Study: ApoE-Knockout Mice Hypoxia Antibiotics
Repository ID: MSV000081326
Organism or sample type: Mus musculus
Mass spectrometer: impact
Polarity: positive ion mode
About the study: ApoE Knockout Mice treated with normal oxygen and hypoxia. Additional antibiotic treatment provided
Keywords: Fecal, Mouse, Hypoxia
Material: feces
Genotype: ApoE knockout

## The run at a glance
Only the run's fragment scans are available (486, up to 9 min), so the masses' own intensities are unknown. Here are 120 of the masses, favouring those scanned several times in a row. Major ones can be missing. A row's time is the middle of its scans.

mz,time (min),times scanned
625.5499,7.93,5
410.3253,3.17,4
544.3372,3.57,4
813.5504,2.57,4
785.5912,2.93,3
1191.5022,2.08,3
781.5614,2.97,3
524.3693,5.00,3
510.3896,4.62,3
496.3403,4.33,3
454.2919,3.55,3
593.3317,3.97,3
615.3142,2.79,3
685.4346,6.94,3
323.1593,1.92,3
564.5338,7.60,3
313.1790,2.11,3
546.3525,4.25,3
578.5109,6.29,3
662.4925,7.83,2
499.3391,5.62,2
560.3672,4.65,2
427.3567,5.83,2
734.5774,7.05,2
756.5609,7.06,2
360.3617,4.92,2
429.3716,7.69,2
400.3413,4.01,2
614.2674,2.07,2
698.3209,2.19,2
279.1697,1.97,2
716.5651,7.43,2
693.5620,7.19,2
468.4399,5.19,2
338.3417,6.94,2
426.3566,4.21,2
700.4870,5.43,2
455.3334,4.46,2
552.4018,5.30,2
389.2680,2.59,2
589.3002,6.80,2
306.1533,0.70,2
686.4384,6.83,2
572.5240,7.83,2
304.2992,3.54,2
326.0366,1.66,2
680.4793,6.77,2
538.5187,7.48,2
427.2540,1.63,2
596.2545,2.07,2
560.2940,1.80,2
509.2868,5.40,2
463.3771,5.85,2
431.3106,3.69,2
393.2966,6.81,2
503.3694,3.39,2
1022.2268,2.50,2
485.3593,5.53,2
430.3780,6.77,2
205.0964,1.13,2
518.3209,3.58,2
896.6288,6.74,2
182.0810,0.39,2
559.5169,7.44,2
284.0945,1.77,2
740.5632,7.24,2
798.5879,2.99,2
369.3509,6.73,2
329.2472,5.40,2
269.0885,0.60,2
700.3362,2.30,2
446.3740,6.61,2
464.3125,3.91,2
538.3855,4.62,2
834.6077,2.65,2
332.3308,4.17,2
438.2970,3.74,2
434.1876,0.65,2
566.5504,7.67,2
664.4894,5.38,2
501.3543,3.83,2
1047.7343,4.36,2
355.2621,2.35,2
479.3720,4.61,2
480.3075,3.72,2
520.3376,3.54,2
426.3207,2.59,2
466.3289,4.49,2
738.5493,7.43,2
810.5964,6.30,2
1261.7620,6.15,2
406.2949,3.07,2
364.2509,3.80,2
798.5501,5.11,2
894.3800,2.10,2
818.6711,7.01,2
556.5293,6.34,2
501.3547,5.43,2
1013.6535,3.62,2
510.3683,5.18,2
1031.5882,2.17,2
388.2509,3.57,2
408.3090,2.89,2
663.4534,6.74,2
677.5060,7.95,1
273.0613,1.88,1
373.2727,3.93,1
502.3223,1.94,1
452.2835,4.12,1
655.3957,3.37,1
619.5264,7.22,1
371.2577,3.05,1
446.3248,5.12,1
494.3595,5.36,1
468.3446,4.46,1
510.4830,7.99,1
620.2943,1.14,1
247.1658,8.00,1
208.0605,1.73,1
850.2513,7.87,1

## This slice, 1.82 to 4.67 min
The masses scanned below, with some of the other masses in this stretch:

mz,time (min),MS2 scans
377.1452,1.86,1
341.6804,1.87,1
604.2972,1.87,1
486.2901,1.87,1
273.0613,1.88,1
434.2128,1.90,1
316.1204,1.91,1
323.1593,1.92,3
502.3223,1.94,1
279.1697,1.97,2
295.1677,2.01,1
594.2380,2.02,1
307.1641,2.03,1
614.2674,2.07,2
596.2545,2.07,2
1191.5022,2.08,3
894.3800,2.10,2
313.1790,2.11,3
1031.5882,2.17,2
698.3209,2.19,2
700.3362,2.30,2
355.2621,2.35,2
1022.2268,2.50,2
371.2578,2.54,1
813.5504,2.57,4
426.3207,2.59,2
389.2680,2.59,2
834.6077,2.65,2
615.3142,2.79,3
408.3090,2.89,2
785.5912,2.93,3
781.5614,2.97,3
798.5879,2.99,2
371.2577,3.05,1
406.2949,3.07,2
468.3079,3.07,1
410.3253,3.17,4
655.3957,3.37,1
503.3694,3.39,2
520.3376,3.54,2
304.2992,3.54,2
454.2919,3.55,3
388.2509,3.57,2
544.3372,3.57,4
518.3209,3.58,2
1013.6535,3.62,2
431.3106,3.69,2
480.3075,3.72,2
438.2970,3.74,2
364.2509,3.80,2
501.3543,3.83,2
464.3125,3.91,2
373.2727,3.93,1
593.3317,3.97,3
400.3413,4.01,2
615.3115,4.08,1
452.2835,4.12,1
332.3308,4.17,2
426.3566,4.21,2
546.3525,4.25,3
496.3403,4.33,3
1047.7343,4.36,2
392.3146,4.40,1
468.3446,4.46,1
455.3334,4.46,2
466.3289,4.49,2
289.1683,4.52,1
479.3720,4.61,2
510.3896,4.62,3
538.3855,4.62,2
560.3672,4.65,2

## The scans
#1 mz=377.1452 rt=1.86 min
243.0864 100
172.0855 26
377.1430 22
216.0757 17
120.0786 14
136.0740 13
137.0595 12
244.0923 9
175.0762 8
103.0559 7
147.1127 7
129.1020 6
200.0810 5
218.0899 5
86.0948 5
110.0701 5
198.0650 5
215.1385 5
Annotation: Tentatively Riboflavin, Cc1cc2nc3c(=O)[nH]c(=O)nc-3n(CC(O)C(O)C(O)CO)c2cc1C (C17H20N4O6, [M+H]+). Estimated probability 0.58. Class: Pteridines and derivatives.
Fragment ions: m/z 377.1430 C17H21N4O6+ precursor | m/z 216.0757 C11H10N3O2+ | m/z 200.0810 C11H10N3O+ | m/z 198.0650 C11H8N3O+ | m/z 172.0855 C10H10N3+ | m/z 147.1127 C6H15N2O2+ | m/z 137.0595 C8H9O2+ | m/z 129.1020 C6H13N2O+ | m/z 110.0701 C5H8N3+
Structure candidates for C17H20N4O6 [M+H]+, most likely first: 58% Riboflavin, Cc1cc2nc3c(=O)[nH]c(=O)nc-3n(CC(O)C(O)C(O)CO)c2cc1C | 8% Cc1ccc2c(nc3c(=O)[nH]c(=O)nc-3n2CC(O)C(O)C(O)CO)c1C | 34% something else

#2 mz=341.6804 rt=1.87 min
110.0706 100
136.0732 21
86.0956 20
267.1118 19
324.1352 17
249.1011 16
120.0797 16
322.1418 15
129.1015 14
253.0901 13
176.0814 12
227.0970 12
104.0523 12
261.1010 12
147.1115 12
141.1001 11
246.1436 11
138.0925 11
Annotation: Low-mass fragments fit 120.0797 C8H10N+, 110.0706 C5H8N3+, 86.0956 C5H12N+.

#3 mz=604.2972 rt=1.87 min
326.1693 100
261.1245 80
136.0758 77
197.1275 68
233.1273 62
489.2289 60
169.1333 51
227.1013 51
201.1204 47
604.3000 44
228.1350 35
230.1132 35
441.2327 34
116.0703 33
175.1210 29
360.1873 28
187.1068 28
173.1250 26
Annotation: Tentatively beta-casochemotide-1, CC(C)C(NC(=O)C1CCCN1C(=O)C(N)Cc1ccc(O)cc1)C(=O)NC(CCC(=O)O)C(=O)N1CCCC1C(=O)O or a related isomer (C29H41N5O9, [M+H]+). Estimated probability 0.50.
Fragment ions: m/z 604.3000 C29H42N5O9+ precursor | m/z 441.2327 C20H33N4O7+ | m/z 326.1693 C15H24N3O5+ | m/z 261.1245 C17H15N3+• | m/z 233.1273 C13H17N2O2+ | m/z 230.1132 C9H16N3O4+ | m/z 227.1013 C10H15N2O4+ | m/z 197.1275 C10H17N2O2+ | m/z 187.1068 C8H15N2O3+ | m/z 169.1333 C9H17N2O+ | m/z 136.0758 C8H10NO+ | m/z 116.0703 C5H10NO2+
Structure candidates for C29H41N5O9 [M+H]+, most likely first: 37% beta-casochemotide-1, CC(C)C(NC(=O)C1CCCN1C(=O)C(N)Cc1ccc(O)cc1)C(=O)NC(CCC(=O)O)C(=O)N1CCCC1C(=O)O | 63% something else

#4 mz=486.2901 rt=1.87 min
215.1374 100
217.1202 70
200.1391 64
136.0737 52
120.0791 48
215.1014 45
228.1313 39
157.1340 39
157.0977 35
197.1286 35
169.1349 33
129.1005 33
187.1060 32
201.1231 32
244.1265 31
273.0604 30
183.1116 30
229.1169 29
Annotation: C22H40N5O7+; most likely C22H39N5O7 as [M+H]+. No structure assigned. A better scan would help confirm this. Estimated probability 0.78.
Fragment ions: m/z 229.1169 C10H17N2O4+ | m/z 215.1374 C10H19N2O3+ | m/z 215.1014 C9H15N2O4+ | m/z 201.1231 C9H17N2O3+ | m/z 200.1391 C9H18N3O2+ | m/z 187.1060 C8H15N2O3+ | m/z 183.1116 C9H15N2O2+ | m/z 136.0737 C6H8N4+•

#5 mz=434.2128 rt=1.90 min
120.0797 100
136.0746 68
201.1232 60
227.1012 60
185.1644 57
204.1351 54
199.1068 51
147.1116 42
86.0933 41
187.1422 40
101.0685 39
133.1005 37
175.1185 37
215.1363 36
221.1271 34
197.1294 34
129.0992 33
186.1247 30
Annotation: Low-mass fragments fit 147.1116 C6H15N2O2+, 133.1005 C10H13+, 120.0797 C8H10N+.

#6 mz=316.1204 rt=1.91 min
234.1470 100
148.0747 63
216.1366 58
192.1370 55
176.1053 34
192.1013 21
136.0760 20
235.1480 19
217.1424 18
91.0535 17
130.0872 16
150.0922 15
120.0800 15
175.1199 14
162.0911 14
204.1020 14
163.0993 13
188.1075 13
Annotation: Low-mass fragments fit 120.0800 C8H10N+, 91.0535 C7H7+. Tentative formulas, best first: C14H22NO5S+, score 0.27.

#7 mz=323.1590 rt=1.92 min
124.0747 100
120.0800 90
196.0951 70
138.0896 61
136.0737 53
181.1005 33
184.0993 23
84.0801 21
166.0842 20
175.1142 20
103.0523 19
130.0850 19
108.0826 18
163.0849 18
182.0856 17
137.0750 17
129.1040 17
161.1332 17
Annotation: Composition C16H23N2O5+; not identified further. A better scan would help confirm this.

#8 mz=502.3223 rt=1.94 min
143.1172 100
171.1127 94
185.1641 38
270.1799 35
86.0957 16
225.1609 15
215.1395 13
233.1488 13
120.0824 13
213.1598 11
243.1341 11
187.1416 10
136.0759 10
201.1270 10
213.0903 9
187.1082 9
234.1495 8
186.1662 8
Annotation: C23H44N5O7+; most likely C23H43N5O7 as [M+H]+. No structure assigned. Estimated probability 0.72.
Fragment ions: m/z 270.1799 C13H24N3O3+ | m/z 233.1488 C10H21N2O4+ | m/z 215.1395 C13H17N3+• | m/z 213.1598 C11H21N2O2+ | m/z 213.0903 C14H13O2+ | m/z 201.1270 C14H17O+ | m/z 185.1641 C10H21N2O+ | m/z 171.1127 C8H15N2O2+ | m/z 143.1172 C7H15N2O+ | m/z 136.0759 C8H10NO+ | m/z 86.0957 C5H12N+

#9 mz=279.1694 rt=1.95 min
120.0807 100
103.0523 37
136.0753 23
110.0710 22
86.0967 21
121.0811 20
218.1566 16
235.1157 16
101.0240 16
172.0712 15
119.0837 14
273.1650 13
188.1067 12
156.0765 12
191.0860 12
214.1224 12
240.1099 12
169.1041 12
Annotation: C15H23N2O3+; most likely C15H22N2O3 as [M+H]+. No structure assigned.

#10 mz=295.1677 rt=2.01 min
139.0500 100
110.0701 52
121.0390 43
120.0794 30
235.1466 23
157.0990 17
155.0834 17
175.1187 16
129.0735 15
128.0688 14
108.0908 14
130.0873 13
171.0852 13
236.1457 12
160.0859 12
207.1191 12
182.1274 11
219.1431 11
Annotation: Mass differences fit C2H4O2 to 235.1466. Low-mass fragments fit 160.0859 C9H10N3+, 120.0794 C8H10N+, 110.0701 C5H8N3+.

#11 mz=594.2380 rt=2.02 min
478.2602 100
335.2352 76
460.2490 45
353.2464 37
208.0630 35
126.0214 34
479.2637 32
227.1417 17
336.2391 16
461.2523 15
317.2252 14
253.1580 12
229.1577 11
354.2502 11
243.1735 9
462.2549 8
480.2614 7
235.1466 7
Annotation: C26H44NO10S2+; most likely C26H43NO10S2 as [M+H]+. No structure assigned. Estimated probability 0.86. Class: Steroids and steroid derivatives.
Fragment ions: m/z 480.2614 C22H42NO8S+ | m/z 478.2602 C22H40NO10+ | m/z 460.2490 C23H40O7S+• | m/z 353.2464 C24H33O2+ | m/z 335.2352 C24H31O+ | m/z 317.2252 C24H29+ | m/z 253.1580 C18H21O+ | m/z 243.1735 C17H23O+ | m/z 235.1466 C18H19+ | m/z 229.1577 C16H21O+ | m/z 227.1417 C16H19O+ | m/z 208.0630 C7H14NO4S+ | m/z 126.0214 C2H8NO3S+
Structure candidates for C26H43NO10S2 [M+H]+, most likely first: 4% CC(CCC(=O)NCCS(=O)(=O)O)C1CCC2C3C(=O)CC4CC(OS(=O)(=O)O)CCC4(C)C3CC(O)C12C (in silico) | 3% CC(CCC(=O)NCCS(=O)(=O)O)C1CCC2C3C(OS(=O)(=O)O)CC4CC(=O)CCC4(C)C3CC(O)C12C (in silico) | 3% CC(CCC(=O)NCCS(=O)(=O)O)C1CCC2C3C(O)CC4CC(=O)CCC4(C)C3CC(OS(=O)(=O)O)C12C (in silico) | 90% something else

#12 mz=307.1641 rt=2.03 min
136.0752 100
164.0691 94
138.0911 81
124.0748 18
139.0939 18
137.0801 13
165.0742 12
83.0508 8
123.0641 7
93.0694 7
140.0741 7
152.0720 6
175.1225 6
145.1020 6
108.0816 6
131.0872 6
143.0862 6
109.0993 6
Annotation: Ion formula probably C16H23N2O4+. A better scan would help confirm this. Estimated probability 0.73.
Fragment ions: m/z 175.1225 C11H15N2+ | m/z 164.0691 C9H10NO2+ | m/z 138.0911 C8H12NO+ | m/z 136.0752 C8H10NO+ | m/z 124.0748 C7H10NO+ | m/z 123.0641 C4H11O4+ | m/z 93.0694 C7H9+

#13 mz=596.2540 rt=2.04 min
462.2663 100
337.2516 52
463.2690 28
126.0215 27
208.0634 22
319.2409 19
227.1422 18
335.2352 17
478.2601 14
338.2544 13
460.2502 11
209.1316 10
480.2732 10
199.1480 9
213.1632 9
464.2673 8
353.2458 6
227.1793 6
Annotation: Tentatively 3-Sulfocholyltaurine, CC(CCC(=O)NCCS(=O)(=O)O)C1CCC2C3C(O)CC4CC(OS(=O)(=O)O)CCC4(C)C3CC(O)C12C or a related isomer (C26H45NO10S2, [M+H]+). Estimated probability 0.52.
Fragment ions: m/z 478.2601 C22H40NO10+ | m/z 464.2673 C22H42NO7S+ | m/z 460.2502 C22H38NO9+ | m/z 353.2458 C24H33O2+ | m/z 337.2516 C24H33O+ | m/z 335.2352 C24H31O+ | m/z 319.2409 C24H31+ | m/z 227.1793 C17H23+ | m/z 227.1422 C16H19O+ | m/z 213.1632 C16H21+ | m/z 209.1316 C16H17+ | m/z 208.0634 C7H14NO4S+ | m/z 199.1480 C15H19+ | m/z 126.0215 C2H8NO3S+
Structure candidates for C26H45NO10S2 [M+H]+, most likely first: 40% 3-Sulfocholyltaurine, CC(CCC(=O)NCCS(=O)(=O)O)C1CCC2C3C(O)CC4CC(OS(=O)(=O)O)CCC4(C)C3CC(O)C12C | 13% CC(CCC(=O)NCCS(=O)(=O)O)C1CCC2C3C(OS(=O)(=O)O)CC4CC(O)CCC4(C)C3CC(O)C12C | 6% CC(CCC(=O)NCCS(=O)(=O)O)C1CCC2C3C(OS(=O)(=O)O)C(O)C4CC(O)CCC4(C)C3CCC12C | 41% something else

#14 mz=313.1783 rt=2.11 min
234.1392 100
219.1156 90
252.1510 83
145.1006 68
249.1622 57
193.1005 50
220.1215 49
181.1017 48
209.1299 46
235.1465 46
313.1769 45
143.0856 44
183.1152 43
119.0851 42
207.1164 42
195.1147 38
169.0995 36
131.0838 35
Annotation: Ion formula probably C20H25O3+. A better scan would help confirm this. Estimated probability 0.82.
Fragment ions: m/z 313.1769 C20H25O3+ precursor | m/z 249.1622 C19H21+ loss of CH2O2 + H2O | m/z 235.1465 C18H19+ loss of C2H6O3 | m/z 234.1392 C18H18+• | m/z 219.1156 C17H15+ | m/z 207.1164 C16H15+ | m/z 193.1005 C15H13+ | m/z 183.1152 C14H15+ | m/z 169.0995 C13H13+ | m/z 145.1006 C11H13+ | m/z 143.0856 C11H11+ | m/z 119.0851 C9H11+

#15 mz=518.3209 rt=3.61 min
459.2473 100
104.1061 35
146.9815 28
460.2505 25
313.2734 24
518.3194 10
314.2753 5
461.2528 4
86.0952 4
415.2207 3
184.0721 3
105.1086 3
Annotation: C24H50NO7P, [M+Na]+: LPC 16:0 or an isomer (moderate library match). Branching and the place of the chain on the backbone are not determined. Belongs to lysophosphatidylcholine.
Fragment ions: m/z 518.3194 C24H50NNaO7P+ precursor | m/z 459.2473 C21H41NaO7P+ loss of C3H9N | m/z 415.2207 C19H37NaO6P+ | m/z 313.2734 C19H37O3+ | m/z 146.9815 C2H5NaO4P+ | m/z 104.1061 C5H14NO+ | m/z 86.0952 C5H12N+

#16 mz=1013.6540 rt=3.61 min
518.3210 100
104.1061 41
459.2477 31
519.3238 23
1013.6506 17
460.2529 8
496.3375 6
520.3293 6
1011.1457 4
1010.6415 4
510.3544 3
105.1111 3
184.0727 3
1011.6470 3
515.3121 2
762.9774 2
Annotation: Appears at about the same time as scan 15, and the two masses fit one molecule, C24H50NO7P, as [M+Na]+ there and [2M+Na]+ here. The ion is then C48H100N2NaO14P2+.
Fragment ions: m/z 104.1061 C5H14NO+

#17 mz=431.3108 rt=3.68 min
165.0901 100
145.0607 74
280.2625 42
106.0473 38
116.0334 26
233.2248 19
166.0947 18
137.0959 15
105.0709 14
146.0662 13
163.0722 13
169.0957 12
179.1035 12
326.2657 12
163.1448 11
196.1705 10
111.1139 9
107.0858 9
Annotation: C22H43N2O6+; most likely C22H42N2O6 as [M+H]+. No structure assigned. Estimated probability 0.93.
Fragment ions: m/z 280.2625 C18H34NO+ | m/z 233.2248 C17H29+ | m/z 169.0957 C8H13N2O2+ | m/z 165.0901 C10H13O2+ | m/z 145.0607 C5H9N2O3+ | m/z 137.0959 C9H13O+ | m/z 116.0334 C4H6NO3+ | m/z 107.0858 C8H11+

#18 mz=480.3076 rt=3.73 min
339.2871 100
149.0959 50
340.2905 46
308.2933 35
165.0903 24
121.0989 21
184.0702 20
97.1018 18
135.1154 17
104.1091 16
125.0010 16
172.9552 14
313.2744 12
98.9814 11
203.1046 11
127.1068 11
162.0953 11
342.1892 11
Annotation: Composition C23H47NO7P+; not identified further. Estimated probability 0.99.
Fragment ions: m/z 339.2871 C21H39O3+ | m/z 313.2744 C22H35N+• | m/z 308.2933 C20H38NO+ | m/z 165.0903 C10H13O2+ | m/z 149.0959 C10H13O+ | m/z 135.1154 C10H15+

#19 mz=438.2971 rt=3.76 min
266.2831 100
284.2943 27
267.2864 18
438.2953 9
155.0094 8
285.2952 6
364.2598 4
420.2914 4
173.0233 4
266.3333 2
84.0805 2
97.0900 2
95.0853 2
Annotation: C21H44NO6P, [M+H]+: LPE O-16:1 or an isomer (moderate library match). Class: ether lysophosphatidylethanolamine.
Fragment ions: m/z 438.2953 C21H45NO6P+ precursor | m/z 364.2598 C18H39NO4P+ loss of C3H6O2 | m/z 284.2943 C18H38NO+ | m/z 266.2831 C18H36N+ | m/z 155.0094 C3H8O5P+ | m/z 95.0853 C7H11+ | m/z 84.0805 C5H10N+

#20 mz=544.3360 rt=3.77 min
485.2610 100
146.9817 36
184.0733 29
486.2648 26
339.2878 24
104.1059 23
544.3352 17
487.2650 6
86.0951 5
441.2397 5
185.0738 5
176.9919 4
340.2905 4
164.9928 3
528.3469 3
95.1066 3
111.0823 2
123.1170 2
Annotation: C26H52NNaO7P+; most likely C26H52NO7P as [M+Na]+. No structure assigned. Estimated probability 0.98. Class: Glycerophospholipids.
Fragment ions: m/z 544.3352 C26H52NNaO7P+ precursor | m/z 485.2610 C23H43NaO7P+ loss of C3H9N | m/z 339.2878 C21H39O3+ | m/z 176.9919 C3H7NaO5P+ | m/z 146.9817 C2H5NaO4P+ | m/z 104.1059 C5H14NO+ | m/z 86.0951 C5H12N+

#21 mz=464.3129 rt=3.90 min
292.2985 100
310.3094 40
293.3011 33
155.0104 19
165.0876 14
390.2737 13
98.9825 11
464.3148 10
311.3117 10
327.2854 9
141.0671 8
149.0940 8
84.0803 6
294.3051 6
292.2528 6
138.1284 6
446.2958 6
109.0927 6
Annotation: C23H47NO6P+; most likely C23H46NO6P as [M+H]+. No structure assigned. Estimated probability 0.91. Class: Glycerophospholipids.
Fragment ions: m/z 464.3148 C23H47NO6P+ precursor | m/z 390.2737 C20H41NO4P+ loss of C3H6O2 | m/z 310.3094 C20H40NO+ | m/z 292.2985 C20H38N+ | m/z 155.0104 C3H8O5P+ | m/z 141.0671 C4H14O3P+ | m/z 84.0803 C5H10N+
Structure candidates for C23H46NO6P [M+H]+, most likely first: 14% CCCCCC=CCC=CCCCCCCCCNCCOP(=O)(O)OCC(O)CO (in silico) | 86% something else

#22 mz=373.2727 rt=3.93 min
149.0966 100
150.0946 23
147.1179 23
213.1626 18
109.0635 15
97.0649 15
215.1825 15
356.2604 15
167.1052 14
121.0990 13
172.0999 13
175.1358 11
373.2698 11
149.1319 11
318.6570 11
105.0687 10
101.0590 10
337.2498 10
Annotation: Ion formula probably C24H37O3+.

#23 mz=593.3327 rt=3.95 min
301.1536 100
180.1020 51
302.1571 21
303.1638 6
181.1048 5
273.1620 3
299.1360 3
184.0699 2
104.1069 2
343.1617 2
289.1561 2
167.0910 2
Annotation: Composition C33H45N4O6+; not identified further. Estimated probability 1.00. Class: Tetrapyrroles and derivatives.
Fragment ions: m/z 303.1638 C12H23N4O5+ | m/z 301.1536 C17H21N2O3+ | m/z 180.1020 C10H14NO2+

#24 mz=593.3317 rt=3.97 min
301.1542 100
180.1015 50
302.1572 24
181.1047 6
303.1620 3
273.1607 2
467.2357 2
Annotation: Composition C33H45N4O6+; not identified further. Estimated probability 1.00. Class: Tetrapyrroles and derivatives.
Fragment ions: m/z 301.1542 C17H21N2O3+ | m/z 180.1015 C10H14NO2+

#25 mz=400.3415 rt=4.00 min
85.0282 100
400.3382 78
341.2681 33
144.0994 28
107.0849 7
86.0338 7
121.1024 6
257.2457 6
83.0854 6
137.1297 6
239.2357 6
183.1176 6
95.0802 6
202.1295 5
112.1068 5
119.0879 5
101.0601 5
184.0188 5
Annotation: Composition C23H46NO4+; not identified further. Estimated probability 1.00. Class: Fatty Acyls.
Fragment ions: m/z 400.3382 C23H46NO4+ precursor | m/z 341.2681 C20H37O4+ loss of C3H9N | m/z 257.2457 C16H33O2+ | m/z 239.2357 C16H31O+ | m/z 107.0849 C8H11+ | m/z 101.0601 C5H9O2+ | m/z 85.0282 C4H5O2+ | m/z 83.0854 C6H11+

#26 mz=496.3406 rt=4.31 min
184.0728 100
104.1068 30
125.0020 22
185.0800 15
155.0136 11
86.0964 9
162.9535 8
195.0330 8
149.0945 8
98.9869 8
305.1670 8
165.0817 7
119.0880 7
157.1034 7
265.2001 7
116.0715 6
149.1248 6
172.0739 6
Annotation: Composition C24H51NO7P+; not identified further. Estimated probability 0.96. Class: Glycerophospholipids.
Fragment ions: m/z 185.0800 C9H13O4+ | m/z 184.0728 C5H15NO4P+ | m/z 172.0739 C11H10NO+ | m/z 149.0945 C10H13O+ | m/z 104.1068 C5H14NO+ | m/z 86.0964 C5H12N+

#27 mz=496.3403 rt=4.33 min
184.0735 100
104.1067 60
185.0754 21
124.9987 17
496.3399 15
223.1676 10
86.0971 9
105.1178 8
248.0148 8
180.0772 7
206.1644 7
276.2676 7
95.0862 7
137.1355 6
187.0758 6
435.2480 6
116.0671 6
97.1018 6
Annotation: Fragments are those of a lysophosphatidylcholine. Mass fits LPC 16:0, C24H50NO7P, as [M+H]+.
Fragment ions: m/z 496.3399 C24H51NO7P+ precursor | m/z 223.1676 C14H23O2+ | m/z 180.0772 C6H15NO3P+ | m/z 124.9987 C2H6O4P+ | m/z 104.1067 C5H14NO+

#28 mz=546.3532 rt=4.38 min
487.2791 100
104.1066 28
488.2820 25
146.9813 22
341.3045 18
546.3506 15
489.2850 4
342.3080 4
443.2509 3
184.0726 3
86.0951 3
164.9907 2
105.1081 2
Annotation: C26H54NO7P, seen as [M+Na]+: LPC 18:0. Belongs to lysophosphatidylcholine.
Fragment ions: m/z 546.3506 C26H54NNaO7P+ precursor | m/z 487.2791 C23H45NaO7P+ loss of C3H9N | m/z 341.3045 C21H41O3+ | m/z 146.9813 C2H5NaO4P+ | m/z 104.1066 C5H14NO+ | m/z 86.0951 C5H12N+

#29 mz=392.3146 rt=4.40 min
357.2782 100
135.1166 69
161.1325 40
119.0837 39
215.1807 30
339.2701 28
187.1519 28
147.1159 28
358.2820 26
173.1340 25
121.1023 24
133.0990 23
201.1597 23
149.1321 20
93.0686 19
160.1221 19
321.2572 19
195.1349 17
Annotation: Composition C24H42NO3+; not identified further.

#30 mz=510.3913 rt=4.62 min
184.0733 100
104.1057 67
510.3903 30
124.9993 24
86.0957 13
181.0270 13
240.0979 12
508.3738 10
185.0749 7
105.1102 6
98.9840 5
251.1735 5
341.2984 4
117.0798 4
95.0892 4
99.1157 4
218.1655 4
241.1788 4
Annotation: Tentative: LPC O-18:0 (C26H56NO6P, [M+H]+). (ether lysophosphatidylcholine).
Fragment ions: m/z 510.3903 C26H57NO6P+ precursor | m/z 240.0979 C8H19NO5P+ | m/z 184.0733 C5H15NO4P+ | m/z 124.9993 C2H6O4P+ | m/z 104.1057 C5H14NO+

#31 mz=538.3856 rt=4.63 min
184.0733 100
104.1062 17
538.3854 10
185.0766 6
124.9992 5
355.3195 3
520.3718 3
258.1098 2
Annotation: lysophosphatidylcholine; LPC 19:0; C27H56NO7P; [M+H]+.
Fragment ions: m/z 538.3854 C27H57NO7P+ precursor | m/z 184.0733 C5H15NO4P+ | m/z 124.9992 C2H6O4P+ | m/z 104.1062 C5H14NO+

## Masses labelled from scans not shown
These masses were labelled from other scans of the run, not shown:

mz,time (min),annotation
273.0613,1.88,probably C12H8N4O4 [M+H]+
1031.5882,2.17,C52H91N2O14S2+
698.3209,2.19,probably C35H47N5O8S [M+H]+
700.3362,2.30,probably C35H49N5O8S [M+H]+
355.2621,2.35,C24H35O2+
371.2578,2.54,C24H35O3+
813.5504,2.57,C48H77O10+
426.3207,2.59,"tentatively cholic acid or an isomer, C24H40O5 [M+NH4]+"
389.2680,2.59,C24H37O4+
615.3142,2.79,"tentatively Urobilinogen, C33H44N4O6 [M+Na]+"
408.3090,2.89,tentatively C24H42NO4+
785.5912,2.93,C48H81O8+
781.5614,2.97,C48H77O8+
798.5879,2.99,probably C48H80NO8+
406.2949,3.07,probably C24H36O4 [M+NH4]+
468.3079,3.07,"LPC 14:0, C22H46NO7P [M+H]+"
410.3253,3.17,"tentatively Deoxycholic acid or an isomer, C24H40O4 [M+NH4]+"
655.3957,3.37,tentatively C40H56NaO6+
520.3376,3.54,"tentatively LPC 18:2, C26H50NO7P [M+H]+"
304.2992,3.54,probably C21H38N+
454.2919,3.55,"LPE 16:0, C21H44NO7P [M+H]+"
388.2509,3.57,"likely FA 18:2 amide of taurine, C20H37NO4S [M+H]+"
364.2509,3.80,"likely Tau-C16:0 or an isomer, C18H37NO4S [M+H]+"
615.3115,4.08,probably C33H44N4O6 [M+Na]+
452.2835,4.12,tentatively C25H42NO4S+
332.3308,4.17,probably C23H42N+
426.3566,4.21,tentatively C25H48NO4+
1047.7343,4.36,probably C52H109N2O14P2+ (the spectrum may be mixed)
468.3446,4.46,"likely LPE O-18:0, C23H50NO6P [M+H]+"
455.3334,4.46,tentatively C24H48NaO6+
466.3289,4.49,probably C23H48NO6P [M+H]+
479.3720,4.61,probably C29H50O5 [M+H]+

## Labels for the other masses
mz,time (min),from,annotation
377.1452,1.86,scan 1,"tentatively Riboflavin, C17H20N4O6 [M+H]+"
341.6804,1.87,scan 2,unknown
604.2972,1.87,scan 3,"tentatively beta-casochemotide-1 or an isomer, C29H41N5O9 [M+H]+"
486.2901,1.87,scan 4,probably C22H39N5O7 [M+H]+
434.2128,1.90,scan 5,unknown
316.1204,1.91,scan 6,unknown
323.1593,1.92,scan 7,probably C16H23N2O5+
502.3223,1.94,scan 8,probably C23H43N5O7 [M+H]+
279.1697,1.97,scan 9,probably C15H22N2O3 [M+H]+
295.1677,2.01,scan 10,unknown
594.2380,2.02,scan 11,probably C26H43NO10S2 [M+H]+
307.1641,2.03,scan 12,tentatively C16H23N2O4+
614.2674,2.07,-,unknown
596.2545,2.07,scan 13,"tentatively 3-Sulfocholyltaurine or an isomer, C26H45NO10S2 [M+H]+"
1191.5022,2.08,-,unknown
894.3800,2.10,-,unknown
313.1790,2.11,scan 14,tentatively C20H25O3+
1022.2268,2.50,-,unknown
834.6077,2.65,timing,probably [2M+NH4]+ of the molecule that gives 426.3207 (tentatively cholic acid or an isomer)
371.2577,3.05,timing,probably [M+H-H2O]+ of the molecule that gives 406.2949 (C24H36O4)
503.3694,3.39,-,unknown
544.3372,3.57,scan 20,probably C26H52NO7P [M+Na]+
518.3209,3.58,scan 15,"tentatively LPC 16:0 or an isomer, C24H50NO7P [M+Na]+"
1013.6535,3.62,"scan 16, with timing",probably [2M+Na]+ of the molecule that gives 518.3209 (tentatively LPC 16:0 or an isomer)
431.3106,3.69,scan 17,probably C22H42N2O6 [M+H]+
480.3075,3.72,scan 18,C23H47NO7P+
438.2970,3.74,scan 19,"tentatively LPE O-16:1 or an isomer, C21H44NO6P [M+H]+"
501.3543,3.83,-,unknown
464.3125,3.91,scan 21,probably C23H46NO6P [M+H]+
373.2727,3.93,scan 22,tentatively C24H37O3+
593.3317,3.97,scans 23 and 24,C33H45N4O6+
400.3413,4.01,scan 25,C23H46NO4+
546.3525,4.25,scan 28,"putatively LPC 18:0, C26H54NO7P [M+Na]+"
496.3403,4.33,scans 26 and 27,"LPC 16:0, C24H50NO7P [M+H]+"
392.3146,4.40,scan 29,probably C24H42NO3+
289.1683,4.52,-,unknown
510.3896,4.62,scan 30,"tentatively LPC O-18:0 or an isomer, C26H56NO6P [M+H]+"
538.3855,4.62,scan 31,"LPC 19:0, C27H56NO7P [M+H]+"
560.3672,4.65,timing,probably [M+Na]+ of the molecule that gives 538.3855 (LPC 19:0)

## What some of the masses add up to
- At 2.59 min, 2 masses probably come from one molecule, tentatively cholic acid or an isomer (C24H40O5): 426.3207 [M+NH4]+ and 834.6077 [2M+NH4]+.
- At 3.07 min, 2 masses probably come from one molecule, C24H36O4: 406.2949 [M+NH4]+ and 371.2577 [M+H-H2O]+.
- At 3.58 min, 2 masses probably come from one molecule, tentatively LPC 16:0 or an isomer (C24H50NO7P): 518.3209 [M+Na]+ and 1013.6535 [2M+Na]+.
- At 4.62 min, 2 masses probably come from one molecule, LPC 19:0 (C27H56NO7P): 538.3855 [M+H]+ and 560.3672 [M+Na]+.